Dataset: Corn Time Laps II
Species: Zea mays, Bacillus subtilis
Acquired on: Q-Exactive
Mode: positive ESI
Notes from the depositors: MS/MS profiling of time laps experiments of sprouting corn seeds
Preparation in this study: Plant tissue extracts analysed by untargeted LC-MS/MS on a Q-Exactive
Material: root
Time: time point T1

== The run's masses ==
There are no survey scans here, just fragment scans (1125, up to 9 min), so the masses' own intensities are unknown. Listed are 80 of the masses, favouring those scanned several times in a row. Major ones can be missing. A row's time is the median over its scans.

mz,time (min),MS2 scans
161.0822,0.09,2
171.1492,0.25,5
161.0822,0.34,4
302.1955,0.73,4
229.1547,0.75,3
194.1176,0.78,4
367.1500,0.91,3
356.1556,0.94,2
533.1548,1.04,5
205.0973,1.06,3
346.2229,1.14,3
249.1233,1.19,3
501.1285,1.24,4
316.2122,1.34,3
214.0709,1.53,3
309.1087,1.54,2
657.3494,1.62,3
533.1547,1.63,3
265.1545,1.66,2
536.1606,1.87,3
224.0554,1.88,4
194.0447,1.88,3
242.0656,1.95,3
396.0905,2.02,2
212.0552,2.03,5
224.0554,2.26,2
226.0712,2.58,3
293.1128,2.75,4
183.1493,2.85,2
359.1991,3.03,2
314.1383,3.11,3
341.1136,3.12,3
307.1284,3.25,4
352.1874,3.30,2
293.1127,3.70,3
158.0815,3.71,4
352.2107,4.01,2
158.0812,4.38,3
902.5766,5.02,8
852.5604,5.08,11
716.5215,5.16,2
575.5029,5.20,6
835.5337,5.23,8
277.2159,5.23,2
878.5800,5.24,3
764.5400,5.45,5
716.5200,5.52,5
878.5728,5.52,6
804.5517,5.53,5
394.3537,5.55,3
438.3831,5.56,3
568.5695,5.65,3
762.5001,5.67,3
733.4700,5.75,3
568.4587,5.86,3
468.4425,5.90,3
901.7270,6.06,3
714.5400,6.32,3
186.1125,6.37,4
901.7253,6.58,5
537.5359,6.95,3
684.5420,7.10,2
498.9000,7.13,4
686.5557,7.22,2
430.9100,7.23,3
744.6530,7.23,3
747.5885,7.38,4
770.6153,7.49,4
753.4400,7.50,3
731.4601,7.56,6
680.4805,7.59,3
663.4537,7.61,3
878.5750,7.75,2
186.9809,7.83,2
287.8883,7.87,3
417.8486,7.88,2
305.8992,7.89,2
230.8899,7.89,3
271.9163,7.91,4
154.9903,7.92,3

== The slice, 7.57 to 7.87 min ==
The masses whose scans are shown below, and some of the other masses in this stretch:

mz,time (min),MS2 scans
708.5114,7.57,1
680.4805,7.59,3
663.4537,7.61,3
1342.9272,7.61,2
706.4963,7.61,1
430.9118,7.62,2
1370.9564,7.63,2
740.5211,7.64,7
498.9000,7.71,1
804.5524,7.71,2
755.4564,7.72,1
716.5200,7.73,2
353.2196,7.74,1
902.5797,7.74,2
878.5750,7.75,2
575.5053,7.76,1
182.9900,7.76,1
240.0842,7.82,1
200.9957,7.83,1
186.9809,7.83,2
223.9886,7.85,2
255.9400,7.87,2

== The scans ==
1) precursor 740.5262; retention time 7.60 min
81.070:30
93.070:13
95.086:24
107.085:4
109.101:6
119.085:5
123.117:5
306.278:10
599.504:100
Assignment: Fragments are those of a phosphatidylethanolamine. Mass fits PE 36:4, C41H74NO8P, as [M+H]+.
Peak formulas, by exact mass: 81.070 C6H9+; 93.070 C7H9+; 95.086 C7H11+; 107.085 C8H11+; 109.101 C8H13+; 119.085 C9H11+; 123.117 C9H15+; 306.278 C20H36NO+; 599.504 C39H67O4+

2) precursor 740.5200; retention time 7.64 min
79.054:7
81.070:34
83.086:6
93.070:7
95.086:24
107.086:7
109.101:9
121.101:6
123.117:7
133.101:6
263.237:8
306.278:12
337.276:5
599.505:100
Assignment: Level 3: PE 36:4 | C41H74NO8P | [M+H]+.
Peak formulas, by exact mass: 79.054 C6H7+; 81.070 C6H9+; 83.086 C6H11+; 93.070 C7H9+; 95.086 C7H11+; 107.086 C8H11+; 109.101 C8H13+; 121.101 C9H13+; 123.117 C9H15+; 133.101 C10H13+; 263.237 C18H31O+; 306.278 C20H36NO+; 599.505 C39H67O4+

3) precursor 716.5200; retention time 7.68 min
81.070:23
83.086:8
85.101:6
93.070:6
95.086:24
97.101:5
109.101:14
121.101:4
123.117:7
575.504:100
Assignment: PE 34:2, C39H74NO8P, [M+H]+; phosphatidylethanolamine by its class-specific fragments. Sum composition; the individual chains are not resolved.
Peak formulas, by exact mass: 81.070 C6H9+; 83.086 C6H11+; 85.101 C6H13+; 93.070 C7H9+; 95.086 C7H11+; 97.101 C7H13+; 109.101 C8H13+; 121.101 C9H13+; 123.117 C9H15+; 575.504 C37H67O4+

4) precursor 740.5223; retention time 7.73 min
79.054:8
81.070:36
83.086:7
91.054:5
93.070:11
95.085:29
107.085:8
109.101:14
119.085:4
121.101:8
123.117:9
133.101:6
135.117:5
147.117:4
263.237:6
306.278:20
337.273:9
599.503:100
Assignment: phosphatidylethanolamine; PE 36:4; C41H74NO8P; [M+H]+. Only the total of carbons and double bonds is known.
Peak formulas, by exact mass: 79.054 C6H7+; 81.070 C6H9+; 83.086 C6H11+; 91.054 C7H7+; 93.070 C7H9+; 95.085 C7H11+; 107.085 C8H11+; 109.101 C8H13+; 119.085 C9H11+; 121.101 C9H13+; 123.117 C9H15+; 133.101 C10H13+; 135.117 C10H15+; 147.117 C11H15+; 263.237 C18H31O+; 306.278 C20H36NO+; 337.273 C21H37O3+; 599.503 C39H67O4+

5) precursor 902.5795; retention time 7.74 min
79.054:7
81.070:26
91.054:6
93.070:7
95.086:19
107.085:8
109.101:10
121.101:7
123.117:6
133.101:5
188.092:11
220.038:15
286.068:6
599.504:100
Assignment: Likely formula C47H84NO13P ([M+H]+, ion C47H85NO13P+). Likely class: Glycerophospholipids.
Peak formulas, by exact mass: 79.054 C6H7+; 81.070 C6H9+; 91.054 C7H7+; 93.070 C7H9+; 95.086 C7H11+; 107.085 C8H11+; 109.101 C8H13+; 121.101 C9H13+; 123.117 C9H15+; 133.101 C10H13+; 188.092 C8H14NO4+; 220.038 C7H11NO5P+; 286.068 C8H17NO8P+; 599.504 C39H67O4+
Candidates for C47H84NO13P [M+H]+, with the chance of each: 0.16 CCCCCC=CCC=CCCCCCCCC(=O)OCC(COP(=O)(O)OCCNCC1(O)OCC(O)C(O)C1O)OC(=O)CCCCCCCC=CCC=CCCCCC (in silico); 0.84 other

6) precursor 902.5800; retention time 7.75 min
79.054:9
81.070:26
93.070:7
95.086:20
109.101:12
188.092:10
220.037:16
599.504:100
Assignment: Likely formula C47H84NO13P ([M+H]+, ion C47H85NO13P+). Likely class: Glycerophospholipids.
Peak formulas, by exact mass: 79.054 C6H7+; 81.070 C6H9+; 93.070 C7H9+; 95.086 C7H11+; 109.101 C8H13+; 188.092 C8H14NO4+; 220.037 C7H11NO5P+; 599.504 C39H67O4+
Candidates for C47H84NO13P [M+H]+, with the chance of each: 0.16 CCCCCC=CCC=CCCCCCCCC(=O)OCC(COP(=O)(O)OCCNCC1(O)OCC(O)C(O)C1O)OC(=O)CCCCCCCC=CCC=CCCCCC (in silico); 0.84 other

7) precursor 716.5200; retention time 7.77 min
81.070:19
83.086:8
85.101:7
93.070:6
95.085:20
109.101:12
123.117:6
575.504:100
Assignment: Level 3: PE 34:2 | C39H74NO8P | [M+H]+. Sum composition; the individual chains are not resolved.
Peak formulas, by exact mass: 81.070 C6H9+; 83.086 C6H11+; 85.101 C6H13+; 93.070 C7H9+; 95.085 C7H11+; 109.101 C8H13+; 123.117 C9H15+; 575.504 C37H67O4+

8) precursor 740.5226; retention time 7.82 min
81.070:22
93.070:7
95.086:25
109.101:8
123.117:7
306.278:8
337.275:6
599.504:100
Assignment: Level 3: PE 36:4 | C41H74NO8P | [M+H]+.
Peak formulas, by exact mass: 81.070 C6H9+; 93.070 C7H9+; 95.086 C7H11+; 109.101 C8H13+; 123.117 C9H15+; 306.278 C20H36NO+; 337.275 C21H37O3+; 599.504 C39H67O4+

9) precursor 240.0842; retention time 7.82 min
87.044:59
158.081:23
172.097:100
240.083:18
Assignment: Composition C9H15NNaO5+; not identified further. Another ion of the same compound would help confirm this.
Peak formulas, by exact mass: 87.044 C4H7O2+; 158.081 C7H12NO3+ (C2H3NaO2 lost); 172.097 C8H14NO3+ (CHNaO2 lost); 240.083 C9H15NNaO5+ precursor

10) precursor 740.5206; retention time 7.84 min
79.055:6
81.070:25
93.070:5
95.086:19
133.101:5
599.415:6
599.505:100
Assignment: Level 3: PE 36:4 | C41H74NO8P | [M+H]+. Sum composition; the individual chains are not resolved.
Peak formulas, by exact mass: 79.055 C6H7+; 81.070 C6H9+; 93.070 C7H9+; 95.086 C7H11+; 133.101 C10H13+; 599.505 C39H67O4+

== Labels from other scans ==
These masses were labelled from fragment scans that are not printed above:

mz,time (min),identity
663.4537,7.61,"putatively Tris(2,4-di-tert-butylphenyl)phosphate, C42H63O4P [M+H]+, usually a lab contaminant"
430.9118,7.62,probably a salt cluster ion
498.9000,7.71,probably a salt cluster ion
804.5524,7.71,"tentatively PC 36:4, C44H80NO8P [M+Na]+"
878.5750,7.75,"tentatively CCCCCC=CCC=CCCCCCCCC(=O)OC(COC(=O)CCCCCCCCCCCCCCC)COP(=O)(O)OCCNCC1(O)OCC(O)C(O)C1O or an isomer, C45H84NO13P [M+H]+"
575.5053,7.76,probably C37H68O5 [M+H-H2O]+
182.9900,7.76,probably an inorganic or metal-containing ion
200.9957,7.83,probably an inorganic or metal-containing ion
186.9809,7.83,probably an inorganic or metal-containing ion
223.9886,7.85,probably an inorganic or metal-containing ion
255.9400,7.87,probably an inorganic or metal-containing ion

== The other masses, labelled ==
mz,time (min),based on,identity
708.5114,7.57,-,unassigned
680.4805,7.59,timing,"probably [M+NH4]+ of the molecule that gives 663.4537 (putatively Tris(2,4-di-tert-butylphenyl)phosphate), usually a lab contaminant"
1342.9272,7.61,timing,"probably [2M+NH4]+ of the molecule that gives 663.4537 (putatively Tris(2,4-di-tert-butylphenyl)phosphate), usually a lab contaminant"
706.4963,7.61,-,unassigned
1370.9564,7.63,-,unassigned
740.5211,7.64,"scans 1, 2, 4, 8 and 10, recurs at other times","PE 36:4, C41H74NO8P [M+H]+ (perhaps background, or a peak's tail)"
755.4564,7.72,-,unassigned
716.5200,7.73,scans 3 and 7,"PE 34:2, C39H74NO8P [M+H]+"
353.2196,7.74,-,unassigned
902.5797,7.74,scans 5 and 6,probably C47H84NO13P [M+H]+
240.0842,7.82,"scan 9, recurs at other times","probably C9H15NNaO5+ (perhaps background, or a peak's tail)"

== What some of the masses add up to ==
- At 7.61 min, 3 masses probably come from one molecule, putatively Tris(2,4-di-tert-butylphenyl)phosphate (C42H63O4P), usually a lab contaminant: 663.4537 [M+H]+, 680.4805 [M+NH4]+ and 1342.9272 [2M+NH4]+.